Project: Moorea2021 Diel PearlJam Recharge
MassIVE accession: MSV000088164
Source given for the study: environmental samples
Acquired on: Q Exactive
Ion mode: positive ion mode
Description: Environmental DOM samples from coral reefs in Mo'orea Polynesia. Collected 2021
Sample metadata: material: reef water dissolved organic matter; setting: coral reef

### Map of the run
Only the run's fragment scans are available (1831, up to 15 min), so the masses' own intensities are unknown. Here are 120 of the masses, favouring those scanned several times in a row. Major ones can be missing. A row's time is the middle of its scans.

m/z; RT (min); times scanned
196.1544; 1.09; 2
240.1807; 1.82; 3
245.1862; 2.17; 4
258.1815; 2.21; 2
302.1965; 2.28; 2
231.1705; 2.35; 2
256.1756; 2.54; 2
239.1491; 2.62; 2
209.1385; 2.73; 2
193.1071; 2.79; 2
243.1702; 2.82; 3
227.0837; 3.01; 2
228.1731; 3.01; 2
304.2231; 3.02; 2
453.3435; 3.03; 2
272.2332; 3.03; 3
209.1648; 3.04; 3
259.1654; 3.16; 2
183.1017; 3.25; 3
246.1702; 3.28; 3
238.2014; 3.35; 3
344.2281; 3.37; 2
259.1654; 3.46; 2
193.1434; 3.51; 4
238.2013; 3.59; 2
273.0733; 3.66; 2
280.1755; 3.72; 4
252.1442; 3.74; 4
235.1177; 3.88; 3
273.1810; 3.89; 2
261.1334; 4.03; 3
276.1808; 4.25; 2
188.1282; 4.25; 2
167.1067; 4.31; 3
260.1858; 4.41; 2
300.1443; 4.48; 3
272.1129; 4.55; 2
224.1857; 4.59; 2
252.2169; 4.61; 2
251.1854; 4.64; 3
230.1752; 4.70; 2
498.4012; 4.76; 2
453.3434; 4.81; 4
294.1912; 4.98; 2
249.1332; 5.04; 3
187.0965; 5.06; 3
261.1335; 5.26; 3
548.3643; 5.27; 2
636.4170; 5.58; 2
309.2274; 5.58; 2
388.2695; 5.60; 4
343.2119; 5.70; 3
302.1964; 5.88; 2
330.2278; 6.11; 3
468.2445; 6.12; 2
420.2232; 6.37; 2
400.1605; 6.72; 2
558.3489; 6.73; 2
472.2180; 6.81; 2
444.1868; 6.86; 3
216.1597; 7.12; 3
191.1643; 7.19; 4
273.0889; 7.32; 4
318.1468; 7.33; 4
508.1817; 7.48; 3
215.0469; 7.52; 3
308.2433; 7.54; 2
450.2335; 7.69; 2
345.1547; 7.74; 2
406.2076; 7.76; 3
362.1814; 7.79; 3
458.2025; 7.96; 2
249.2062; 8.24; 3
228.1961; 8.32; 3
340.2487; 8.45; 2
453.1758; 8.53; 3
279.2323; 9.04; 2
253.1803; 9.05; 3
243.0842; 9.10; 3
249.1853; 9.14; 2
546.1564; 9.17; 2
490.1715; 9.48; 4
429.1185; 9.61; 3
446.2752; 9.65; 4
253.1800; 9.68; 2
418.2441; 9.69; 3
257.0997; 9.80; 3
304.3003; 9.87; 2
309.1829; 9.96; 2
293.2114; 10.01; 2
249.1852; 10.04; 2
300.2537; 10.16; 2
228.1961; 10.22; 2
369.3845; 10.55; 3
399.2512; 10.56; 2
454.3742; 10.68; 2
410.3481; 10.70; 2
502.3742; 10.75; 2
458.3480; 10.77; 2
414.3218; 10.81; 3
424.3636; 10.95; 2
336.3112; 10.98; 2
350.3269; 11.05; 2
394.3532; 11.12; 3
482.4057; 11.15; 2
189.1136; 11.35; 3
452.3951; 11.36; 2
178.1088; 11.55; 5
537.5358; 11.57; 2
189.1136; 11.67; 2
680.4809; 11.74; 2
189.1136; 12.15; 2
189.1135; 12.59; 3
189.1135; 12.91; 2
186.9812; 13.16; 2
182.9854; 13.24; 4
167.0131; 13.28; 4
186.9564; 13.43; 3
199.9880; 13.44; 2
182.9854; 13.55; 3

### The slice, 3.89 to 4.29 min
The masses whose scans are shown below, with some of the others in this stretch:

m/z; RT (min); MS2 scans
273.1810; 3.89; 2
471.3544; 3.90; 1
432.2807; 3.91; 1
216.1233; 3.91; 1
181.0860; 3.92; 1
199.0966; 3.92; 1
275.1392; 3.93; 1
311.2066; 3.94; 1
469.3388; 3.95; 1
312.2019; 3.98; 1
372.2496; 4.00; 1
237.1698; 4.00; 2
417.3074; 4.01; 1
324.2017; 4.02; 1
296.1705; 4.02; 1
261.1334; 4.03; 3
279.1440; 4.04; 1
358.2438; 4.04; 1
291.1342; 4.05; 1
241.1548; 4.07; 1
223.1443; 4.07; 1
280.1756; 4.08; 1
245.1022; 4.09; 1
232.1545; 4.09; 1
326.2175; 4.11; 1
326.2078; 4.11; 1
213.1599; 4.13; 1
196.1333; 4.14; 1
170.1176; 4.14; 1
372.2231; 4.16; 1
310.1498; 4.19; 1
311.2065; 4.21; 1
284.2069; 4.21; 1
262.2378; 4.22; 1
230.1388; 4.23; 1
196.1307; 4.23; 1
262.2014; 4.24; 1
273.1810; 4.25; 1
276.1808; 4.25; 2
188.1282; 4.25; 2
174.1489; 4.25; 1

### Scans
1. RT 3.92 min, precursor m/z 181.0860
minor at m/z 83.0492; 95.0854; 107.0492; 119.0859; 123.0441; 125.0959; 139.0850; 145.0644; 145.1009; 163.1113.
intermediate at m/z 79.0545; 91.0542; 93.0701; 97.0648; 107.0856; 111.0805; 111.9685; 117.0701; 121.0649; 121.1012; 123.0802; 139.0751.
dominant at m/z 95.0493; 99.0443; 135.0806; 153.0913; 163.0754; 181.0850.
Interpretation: Composition C10H13O3+; not identified further. May be an in-source fragment.
Peak assignments: 181.0850 precursor; 163.0754 C10H11O2+ (H2O lost); 153.0913 C9H13O2+ (CO lost); 145.0644 C10H9O+ (2 H2O lost); 139.0751 C8H11O2+ (C2H2O lost); 135.0806 C9H11O+ (CH2O2 lost); 125.0959 C8H13O+ (C2O2 lost); 123.0802 C8H11O+ (C2H2O2 lost); 123.0441 C7H7O2+ (C3H6O lost); 121.0649 C8H9O+ (C2H4O2 lost); 119.0859 C9H11+ (CH2O3 lost); 117.0701 C9H9+ (CH2O2 + H2O lost); 111.0805 C7H11O+ (C3H2O2 lost); 107.0856 C8H11+ (C2H2O3 lost); 107.0492 C7H7O+ (C3H6O2 lost); 99.0443 C5H7O2+ (C5H6O lost); 97.0648 C6H9O+ (C4H4O2 lost); 95.0854 C7H11+ (C3H2O3 lost); 95.0493 C6H7O+ (C4H6O2 lost); 93.0701 C7H9+ (C3H4O3 lost); 91.0542 C7H7+ (C3H6O3 lost); 83.0492 C5H7O+ (C5H6O2 lost); 79.0545 C6H7+

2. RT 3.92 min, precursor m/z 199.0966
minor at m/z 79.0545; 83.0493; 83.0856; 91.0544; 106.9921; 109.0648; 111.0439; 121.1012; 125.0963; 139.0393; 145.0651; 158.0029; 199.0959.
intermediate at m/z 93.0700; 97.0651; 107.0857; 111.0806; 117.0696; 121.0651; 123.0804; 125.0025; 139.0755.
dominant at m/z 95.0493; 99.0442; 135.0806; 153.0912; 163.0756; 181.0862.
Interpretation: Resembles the [M+H]+ spectrum of Loliolide (CC1(C)CC(O)CC2(C)OC(=O)C=C12, m/z 197.1172); the precursor differs by +O -CH2. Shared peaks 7, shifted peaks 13. That gives C10H14O4 ([M+H]+). The scaffold is a hypothesis.
Peak assignments: 199.0959 precursor; 181.0862 C10H13O3+ (H2O lost); 163.0756 C10H11O2+ (2 H2O lost); 153.0912 C9H13O2+ (CH2O2 lost); 145.0651 C10H9O+ (3 H2O lost); 139.0755 C8H11O2+ (C2H4O2 lost); 139.0393 C7H7O3+ (C3H8O lost); 135.0806 C9H11O+ (CH2O2 + H2O lost); 125.0963 C8H13O+ (C2H2O3 lost); 123.0804 C8H11O+ (C2H4O3 lost); 121.0651 C8H9O+ (C2H6O3 lost); 111.0806 C7H11O+ (C3H4O3 lost); 111.0439 C6H7O2+ (C4H8O2 lost); 109.0648 C7H9O+ (C3H6O3 lost); 107.0857 C8H11+ (C2H4O4 lost); 99.0442 C5H7O2+; 97.0651 C6H9O+; 95.0493 C6H7O+; 93.0700 C7H9+; 91.0544 C7H7+; 83.0493 C5H7O+; 79.0545 C6H7+

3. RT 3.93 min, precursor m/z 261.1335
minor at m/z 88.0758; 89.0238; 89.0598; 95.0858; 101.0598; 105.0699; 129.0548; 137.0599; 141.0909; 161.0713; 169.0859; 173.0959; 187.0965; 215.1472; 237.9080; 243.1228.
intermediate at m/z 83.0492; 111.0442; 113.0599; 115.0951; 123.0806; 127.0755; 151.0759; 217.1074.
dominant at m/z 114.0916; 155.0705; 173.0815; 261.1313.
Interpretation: Reads as magnesium adduct ion (MgC12H19N3O2+).

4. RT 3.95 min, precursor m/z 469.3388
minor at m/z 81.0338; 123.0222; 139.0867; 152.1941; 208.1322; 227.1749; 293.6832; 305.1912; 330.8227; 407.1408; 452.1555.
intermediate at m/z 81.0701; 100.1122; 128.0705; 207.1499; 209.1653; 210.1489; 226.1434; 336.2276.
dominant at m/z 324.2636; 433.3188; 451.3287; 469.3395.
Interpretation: C24H45N4O5+; most likely C24H44N4O5 as [M+H]+. No structure assigned. Class: Lactams.
Peak assignments: 469.3395 precursor; 451.3287 C24H43N4O4+ (H2O lost); 433.3188 C24H41N4O3+ (2 H2O lost); 336.2276 C18H30N3O3+; 324.2636 C18H34N3O2+; 226.1434 C12H20NO3+; 210.1489 C12H20NO2+; 209.1653 C12H21N2O+; 207.1499 C12H19N2O+; 139.0867 C7H11N2O+; 128.0705 C6H10NO2+; 100.1122 C6H14N+; 81.0701 C6H9+

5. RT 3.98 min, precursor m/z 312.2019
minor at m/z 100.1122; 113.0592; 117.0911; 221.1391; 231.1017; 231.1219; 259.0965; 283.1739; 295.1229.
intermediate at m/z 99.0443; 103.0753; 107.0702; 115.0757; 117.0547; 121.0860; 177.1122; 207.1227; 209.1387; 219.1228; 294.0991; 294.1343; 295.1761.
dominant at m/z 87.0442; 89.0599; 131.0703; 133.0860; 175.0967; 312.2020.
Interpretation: C13H30NO7+; most likely C13H26O7 as [M+NH4]+. No structure assigned.
Candidates for C13H26O7 [M+NH4]+, with the chance of each: 0.29 COCCOCCOCCOCCOCCC(=O)OC; 0.04 OCCOCCOCCOCCOCCOCC1CO1; 0.04 COCCOCCOCCOCCOCCOCC=O; 0.63 none of these
Peak assignments: 312.2020 precursor; 295.1761 C13H27O7+ (NH3 lost); 283.1739 C12H27O7+ (CH3N lost); 219.1228 C10H19O5+; 209.1387 C9H21O5+; 207.1227 C9H19O5+; 177.1122 C8H17O4+; 133.0860 C6H13O3+; 131.0703 C6H11O3+; 121.0860 C5H13O3+; 117.0547 C5H9O3+; 115.0757 C6H11O2+; 107.0702 C4H11O3+; 103.0753 C5H11O2+; 99.0443 C5H7O2+; 89.0599 C4H9O2+; 87.0442 C4H7O2+

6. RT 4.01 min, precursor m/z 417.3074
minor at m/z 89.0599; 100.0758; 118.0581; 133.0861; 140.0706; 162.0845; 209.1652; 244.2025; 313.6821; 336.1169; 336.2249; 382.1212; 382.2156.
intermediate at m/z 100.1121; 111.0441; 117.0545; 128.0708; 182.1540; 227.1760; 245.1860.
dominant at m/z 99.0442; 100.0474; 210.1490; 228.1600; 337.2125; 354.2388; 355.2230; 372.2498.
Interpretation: Tentative composition C20H41N4O5+. A better scan would help confirm this.
Peak assignments: 372.2498 C18H34N3O5+ (C2H7N lost); 354.2388 C18H32N3O4+; 245.1860 C12H25N2O3+; 228.1600 C12H22NO3+; 227.1760 C12H23N2O2+; 210.1490 C12H20NO2+; 209.1652 C12H21N2O+; 182.1540 C11H20NO+; 140.0706 C7H10NO2+; 128.0708 C6H10NO2+; 117.0545 C5H9O3+; 111.0441 C6H7O2+; 100.1121 C6H14N+; 99.0442 C5H7O2+

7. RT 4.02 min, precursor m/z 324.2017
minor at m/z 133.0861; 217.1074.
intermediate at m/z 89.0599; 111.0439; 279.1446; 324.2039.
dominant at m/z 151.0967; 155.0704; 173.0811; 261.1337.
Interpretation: C14H30NO7+; most likely C14H26O7 as [M+NH4]+. No structure assigned.
Candidates for C14H26O7 [M+NH4]+, with the chance of each: 0.14 6-[2-[2-(2-ethoxyethoxy)ethoxy]ethoxy]-6-oxohexanoic acid, CCOCCOCCOCCOC(=O)CCCCC(=O)O; 0.05 CCOC(=O)CCCCC(=O)OCCOCCOCCO (in silico); 0.81 none of these
Peak assignments: 324.2039 precursor; 279.1446 C12H23O7+ (C2H7N lost); 261.1337 C12H21O6+; 173.0811 C8H13O4+; 155.0704 C8H11O3+; 151.0967 C6H15O4+; 111.0439 C6H7O2+; 89.0599 C4H9O2+

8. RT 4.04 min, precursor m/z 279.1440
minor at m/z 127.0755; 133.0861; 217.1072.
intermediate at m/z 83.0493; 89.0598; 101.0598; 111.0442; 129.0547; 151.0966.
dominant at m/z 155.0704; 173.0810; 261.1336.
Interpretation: Tentatively O=C(CCCCC(=O)OCCOCCO)OCCO or a related isomer (C12H22O7, [M+H]+). Class: Fatty Acyls.
Candidates for C12H22O7 [M+H]+, with the chance of each: 0.27 O=C(CCCCC(=O)OCCOCCO)OCCO; 0.03 6-[2-[2-(2-hydroxyethoxy)ethoxy]ethoxy]-6-oxohexanoic acid, O=C(O)CCCCC(=O)OCCOCCOCCO; 0.70 none of these
Peak assignments: 261.1336 C12H21O6+ (H2O lost); 217.1072 C10H17O5+ (C2H6O2 lost); 173.0810 C8H13O4+; 151.0966 C6H15O4+; 129.0547 C6H9O3+; 111.0442 C6H7O2+; 101.0598 C5H9O2+; 89.0598 C4H9O2+; 83.0493 C5H7O+

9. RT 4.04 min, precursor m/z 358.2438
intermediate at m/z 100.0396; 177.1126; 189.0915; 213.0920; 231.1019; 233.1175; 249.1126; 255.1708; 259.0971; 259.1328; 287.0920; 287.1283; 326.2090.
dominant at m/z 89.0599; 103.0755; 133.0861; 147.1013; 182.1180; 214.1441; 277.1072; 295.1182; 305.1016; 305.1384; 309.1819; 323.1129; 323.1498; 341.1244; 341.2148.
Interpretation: Composition C15H36NO8+; not identified further. Some main peaks are unassigned, so the spectrum may be mixed.

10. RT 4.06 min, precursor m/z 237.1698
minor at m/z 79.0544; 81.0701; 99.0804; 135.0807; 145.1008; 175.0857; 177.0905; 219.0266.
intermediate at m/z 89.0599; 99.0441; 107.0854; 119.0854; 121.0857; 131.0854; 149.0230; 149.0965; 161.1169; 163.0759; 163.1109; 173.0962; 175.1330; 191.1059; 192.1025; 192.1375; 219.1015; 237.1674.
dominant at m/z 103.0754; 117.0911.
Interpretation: C11H25O5+; most likely C11H24O5 as [M+H]+. No structure assigned.
Peak assignments: 237.1674 precursor; 175.1330 C9H19O3+ (C2H6O2 lost); 161.1169 C8H17O3+ (C3H8O2 lost); 149.0965 C10H13O+; 135.0807 C9H11O+; 121.0857 C5H13O3+; 119.0854 C9H11+; 117.0911 C6H13O2+; 107.0854 C8H11+; 103.0754 C5H11O2+; 99.0804 C6H11O+; 99.0441 C5H7O2+; 89.0599 C4H9O2+; 81.0701 C6H9+; 79.0544 C6H7+

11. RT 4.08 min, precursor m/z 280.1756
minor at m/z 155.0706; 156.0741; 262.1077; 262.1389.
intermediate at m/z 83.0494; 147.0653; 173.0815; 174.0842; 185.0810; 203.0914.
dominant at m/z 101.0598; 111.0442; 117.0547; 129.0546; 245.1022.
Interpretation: Low-mass fragments fit 117.0547 C5H9O3+.

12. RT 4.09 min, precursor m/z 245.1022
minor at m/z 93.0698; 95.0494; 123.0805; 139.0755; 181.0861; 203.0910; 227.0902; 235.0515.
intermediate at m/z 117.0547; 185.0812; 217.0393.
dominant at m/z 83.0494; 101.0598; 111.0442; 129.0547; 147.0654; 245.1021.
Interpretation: Composition C11H17O6+; not identified further.
Peak assignments: 245.1021 precursor; 185.0812 C9H13O4+ (C2H4O2 lost); 147.0654 C6H11O4+ (C5H6O2 lost); 129.0547 C6H9O3+; 123.0805 C8H11O+; 117.0547 C5H9O3+; 111.0442 C6H7O2+; 101.0598 C5H9O2+; 83.0494 C5H7O+

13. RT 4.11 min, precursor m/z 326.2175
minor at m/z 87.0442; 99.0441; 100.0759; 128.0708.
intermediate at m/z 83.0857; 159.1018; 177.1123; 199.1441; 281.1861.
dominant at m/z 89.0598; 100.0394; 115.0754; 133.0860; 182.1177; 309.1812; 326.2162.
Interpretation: Composition C14H32NO7+; not identified further.
Peak assignments: 326.2162 precursor; 177.1123 C8H17O4+; 159.1018 C8H15O3+; 133.0860 C6H13O3+; 115.0754 C6H11O2+; 99.0441 C5H7O2+; 89.0598 C4H9O2+; 87.0442 C4H7O2+; 83.0857 C6H11+

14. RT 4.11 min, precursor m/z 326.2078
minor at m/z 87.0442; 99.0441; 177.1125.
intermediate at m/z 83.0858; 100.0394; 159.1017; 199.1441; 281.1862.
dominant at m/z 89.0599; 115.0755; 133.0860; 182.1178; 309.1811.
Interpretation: Tentative composition C16H28N3O4+.
Peak assignments: 309.1811 C16H25N2O4+ (NH3 lost); 281.1862 C15H25N2O3+ (CH3NO lost); 199.1441 C10H19N2O2+; 182.1178 C10H16NO2+; 159.1017 C8H15O3+; 115.0755 C6H11O2+; 100.0394 C4H6NO2+; 99.0441 C5H7O2+; 87.0442 C4H7O2+; 83.0858 C6H11+

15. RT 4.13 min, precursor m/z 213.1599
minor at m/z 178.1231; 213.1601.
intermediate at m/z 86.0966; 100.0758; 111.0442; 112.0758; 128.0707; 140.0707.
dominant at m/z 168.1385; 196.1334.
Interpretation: Composition C11H21N2O2+; not identified further.
Peak assignments: 213.1601 precursor; 196.1334 C11H18NO2+ (NH3 lost); 168.1385 C10H18NO+ (CH3NO lost); 140.0707 C7H10NO2+ (C4H11N lost); 128.0707 C6H10NO2+ (C5H11N lost); 112.0758 C6H10NO+; 111.0442 C6H7O2+; 100.0758 C5H10NO+; 86.0966 C5H12N+

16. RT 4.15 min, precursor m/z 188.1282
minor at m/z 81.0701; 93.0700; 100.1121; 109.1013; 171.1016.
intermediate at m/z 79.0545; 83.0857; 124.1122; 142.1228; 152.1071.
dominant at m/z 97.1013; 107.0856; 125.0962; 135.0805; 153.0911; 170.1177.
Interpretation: Tentatively 9-amino-9-oxononanoic acid, NC(=O)CCCCCCCC(=O)O (C9H17NO3, [M+H]+). Class: Fatty Acyls.
Candidates for C9H17NO3 [M+H]+, with the chance of each: 0.53 9-amino-9-oxononanoic acid, NC(=O)CCCCCCCC(=O)O; 0.07 8-amino-7-oxononanoic acid, CC(N)C(=O)CCCCCC(=O)O; 0.05 8-amino-2-methyl-8-oxooctanoic acid, CC(CCCCCC(N)=O)C(=O)O; 0.35 none of these
Peak assignments: 171.1016 C9H15O3+ (NH3 lost); 170.1177 C9H16NO2+ (H2O lost); 153.0911 C9H13O2+ (H2O + NH3 lost); 152.1071 C9H14NO+ (2 H2O lost); 142.1228 C8H16NO+ (CH2O2 lost); 135.0805 C9H11O+ (2 H2O + NH3 lost); 125.0962 C8H13O+ (CH5NO2 lost); 124.1122 C8H14N+ (CH2O2 + H2O lost); 107.0856 C8H11+; 97.1013 C7H13+ (C2H5NO3 lost); 93.0700 C7H9+; 83.0857 C6H11+; 79.0545 C6H7+

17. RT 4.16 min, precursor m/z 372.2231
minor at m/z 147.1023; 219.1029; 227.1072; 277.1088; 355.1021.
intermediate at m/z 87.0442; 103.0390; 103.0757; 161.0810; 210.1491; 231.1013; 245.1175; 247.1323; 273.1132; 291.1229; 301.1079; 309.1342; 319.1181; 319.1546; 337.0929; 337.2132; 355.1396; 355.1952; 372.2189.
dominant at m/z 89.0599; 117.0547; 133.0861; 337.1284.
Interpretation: Tentatively COC(=O)COCCOCCOCCOCCOCCOCCO or a related isomer (C15H30O9, [M+NH4]+). Class: Carboxylic acids and derivatives.
Candidates for C15H30O9 [M+NH4]+, with the chance of each: 0.17 COC(=O)COCCOCCOCCOCCOCCOCCO; 0.04 O=C(O)CCOCCOCCOCCOCCOCCOCCO; 0.79 none of these
Peak assignments: 372.2189 precursor; 355.1952 C15H31O9+ (NH3 lost); 210.1491 C12H20NO2+; 161.0810 C7H13O4+; 147.1023 C7H15O3+; 133.0861 C6H13O3+; 117.0547 C5H9O3+; 103.0757 C5H11O2+; 103.0390 C4H7O3+; 89.0599 C4H9O2+; 87.0442 C4H7O2+

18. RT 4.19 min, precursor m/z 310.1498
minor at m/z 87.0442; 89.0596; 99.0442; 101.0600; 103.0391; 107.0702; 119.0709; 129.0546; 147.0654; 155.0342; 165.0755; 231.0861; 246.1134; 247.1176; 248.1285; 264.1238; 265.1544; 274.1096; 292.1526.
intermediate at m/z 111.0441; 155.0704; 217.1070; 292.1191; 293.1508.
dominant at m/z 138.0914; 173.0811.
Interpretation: Tentative composition C12H24NO8+.
Peak assignments: 217.1070 C10H17O5+ (C2H7NO3 lost); 173.0811 C8H13O4+; 155.0704 C8H11O3+; 155.0342 C7H7O4+; 147.0654 C6H11O4+; 138.0914 C8H12NO+; 129.0546 C6H9O3+; 111.0441 C6H7O2+; 103.0391 C4H7O3+

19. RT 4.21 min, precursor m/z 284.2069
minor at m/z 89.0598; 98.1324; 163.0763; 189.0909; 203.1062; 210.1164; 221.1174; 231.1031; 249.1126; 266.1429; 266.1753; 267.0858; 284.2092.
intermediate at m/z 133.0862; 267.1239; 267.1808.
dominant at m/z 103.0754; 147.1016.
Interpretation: C12H30NO6+; most likely C12H26O6 as [M+NH4]+. No structure assigned. Class: Organooxygen compounds.
Peak assignments: 284.2092 precursor; 267.1808 C12H27O6+ (NH3 lost); 147.1016 C7H15O3+; 133.0862 C6H13O3+; 103.0754 C5H11O2+

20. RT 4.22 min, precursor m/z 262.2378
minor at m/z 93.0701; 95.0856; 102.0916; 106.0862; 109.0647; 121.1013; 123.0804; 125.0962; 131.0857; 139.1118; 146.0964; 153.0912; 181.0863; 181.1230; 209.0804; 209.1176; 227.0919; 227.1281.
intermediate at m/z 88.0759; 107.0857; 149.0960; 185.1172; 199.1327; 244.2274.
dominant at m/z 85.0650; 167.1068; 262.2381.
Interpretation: Precursor loses H2O to 244.2274. Low-mass fragments fit 106.0862 C4H12NO2+, 88.0759 C4H10NO+.

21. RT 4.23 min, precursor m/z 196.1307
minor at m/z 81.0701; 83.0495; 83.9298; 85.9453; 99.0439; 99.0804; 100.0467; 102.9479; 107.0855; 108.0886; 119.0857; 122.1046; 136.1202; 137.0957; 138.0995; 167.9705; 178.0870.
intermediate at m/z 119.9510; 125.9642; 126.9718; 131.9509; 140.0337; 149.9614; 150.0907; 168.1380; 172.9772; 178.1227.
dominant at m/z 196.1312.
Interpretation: Composition C9H19NNaO2+; not identified further. This ion alone may not settle the call.

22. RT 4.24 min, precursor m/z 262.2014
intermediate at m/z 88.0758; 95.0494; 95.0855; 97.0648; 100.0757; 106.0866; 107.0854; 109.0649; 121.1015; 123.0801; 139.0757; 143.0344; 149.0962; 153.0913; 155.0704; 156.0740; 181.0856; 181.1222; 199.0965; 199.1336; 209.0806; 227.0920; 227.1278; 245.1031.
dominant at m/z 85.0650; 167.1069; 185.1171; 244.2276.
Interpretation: C13H28NO4+; most likely C13H24O4 as [M+NH4]+. No structure assigned.
Peak assignments: 199.1336 C11H19O3+; 185.1171 C10H17O3+; 181.1222 C11H17O2+; 167.1069 C10H15O2+; 149.0962 C10H13O+; 139.0757 C8H11O2+; 123.0801 C8H11O+; 121.1015 C9H13+; 109.0649 C7H9O+; 107.0854 C8H11+; 97.0648 C6H9O+; 95.0855 C7H11+; 95.0494 C6H7O+; 85.0650 C5H9O+

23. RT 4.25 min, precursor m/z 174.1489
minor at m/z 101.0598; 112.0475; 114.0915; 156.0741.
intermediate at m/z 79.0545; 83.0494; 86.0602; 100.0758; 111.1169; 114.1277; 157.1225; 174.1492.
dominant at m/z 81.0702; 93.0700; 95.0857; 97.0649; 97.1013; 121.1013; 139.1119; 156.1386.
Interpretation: Composition C9H20NO2+; not identified further. Class: Fatty Acyls.
Peak assignments: 174.1492 precursor; 157.1225 C9H17O2+ (NH3 lost); 156.1386 C9H18NO+ (H2O lost); 139.1119 C9H15O+ (H2O + NH3 lost); 121.1013 C9H13+ (2 H2O + NH3 lost); 114.1277 C7H16N+ (C2H4O2 lost); 111.1169 C8H15+ (CH5NO2 lost); 100.0758 C5H10NO+ (C4H10O lost); 97.1013 C7H13+ (C2H7NO2 lost); 97.0649 C6H9O+; 95.0857 C7H11+; 93.0700 C7H9+; 86.0602 C4H8NO+ (C5H12O lost); 83.0494 C5H7O+; 81.0702 C6H9+; 79.0545 C6H7+

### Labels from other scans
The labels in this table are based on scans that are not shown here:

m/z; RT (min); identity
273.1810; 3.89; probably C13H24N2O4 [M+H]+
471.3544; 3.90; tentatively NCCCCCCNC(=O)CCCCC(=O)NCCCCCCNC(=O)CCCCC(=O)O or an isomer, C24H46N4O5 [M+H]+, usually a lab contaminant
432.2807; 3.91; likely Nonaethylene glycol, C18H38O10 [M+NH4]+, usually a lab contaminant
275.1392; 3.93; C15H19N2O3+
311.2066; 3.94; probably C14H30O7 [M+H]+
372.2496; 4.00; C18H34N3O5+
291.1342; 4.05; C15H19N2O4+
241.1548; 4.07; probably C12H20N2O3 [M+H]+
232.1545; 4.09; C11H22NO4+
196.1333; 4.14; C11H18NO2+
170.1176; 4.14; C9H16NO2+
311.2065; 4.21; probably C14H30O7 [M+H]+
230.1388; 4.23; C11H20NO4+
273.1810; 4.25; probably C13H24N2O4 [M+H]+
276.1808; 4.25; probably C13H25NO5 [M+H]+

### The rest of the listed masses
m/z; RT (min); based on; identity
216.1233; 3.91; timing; probably [M+NH4]+ of the molecule that gives 199.0966 (C10H14O4)
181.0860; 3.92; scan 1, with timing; probably [M+H-H2O]+ of the molecule that gives 199.0966 (C10H14O4)
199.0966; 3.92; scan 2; probably C10H14O4 [M+H]+
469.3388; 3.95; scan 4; probably C24H44N4O5 [M+H]+
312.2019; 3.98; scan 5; probably C13H26O7 [M+NH4]+
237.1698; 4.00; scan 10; probably C11H24O5 [M+H]+
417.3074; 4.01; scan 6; tentatively C20H41N4O5+
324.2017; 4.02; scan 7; probably C14H26O7 [M+NH4]+
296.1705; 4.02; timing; probably [M+NH4]+ of the molecule that gives 279.1440 (tentatively O=C(CCCCC(=O)OCCOCCO)OCCO or an isomer), usually a lab contaminant
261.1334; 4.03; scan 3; probably a magnesium adduct ion
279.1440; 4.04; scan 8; tentatively O=C(CCCCC(=O)OCCOCCO)OCCO or an isomer, C12H22O7 [M+H]+, usually a lab contaminant
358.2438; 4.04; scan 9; probably C15H36NO8+ (the spectrum may be mixed)
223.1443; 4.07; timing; probably [M+H-H2O]+ of the molecule that gives 241.1548 (C12H20N2O3)
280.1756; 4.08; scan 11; unassigned
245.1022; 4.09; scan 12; C11H17O6+
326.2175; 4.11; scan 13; C14H32NO7+
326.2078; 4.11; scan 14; tentatively C16H28N3O4+
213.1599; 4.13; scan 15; C11H21N2O2+
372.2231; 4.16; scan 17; tentatively COC(=O)COCCOCCOCCOCCOCCOCCO or an isomer, C15H30O9 [M+NH4]+, usually a lab contaminant
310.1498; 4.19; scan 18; tentatively C12H24NO8+
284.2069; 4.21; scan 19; probably C12H26O6 [M+NH4]+
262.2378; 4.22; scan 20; unassigned
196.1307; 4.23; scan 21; probably C9H19NNaO2+
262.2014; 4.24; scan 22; probably C13H24O4 [M+NH4]+
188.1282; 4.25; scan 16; tentatively 9-amino-9-oxononanoic acid, C9H17NO3 [M+H]+
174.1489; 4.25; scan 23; C9H20NO2+

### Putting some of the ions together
- At 3.92 min, 3 masses probably come from one molecule, C10H14O4: 199.0966 [M+H]+, 216.1233 [M+NH4]+ and 181.0860 [M+H-H2O]+.
- At 4.04 min, 2 masses probably come from one molecule, tentatively O=C(CCCCC(=O)OCCOCCO)OCCO or an isomer (C12H22O7), usually a lab contaminant: 279.1440 [M+H]+ and 296.1705 [M+NH4]+.
- At 4.07 min, 2 masses probably come from one molecule, C12H20N2O3: 241.1548 [M+H]+ and 223.1443 [M+H-H2O]+.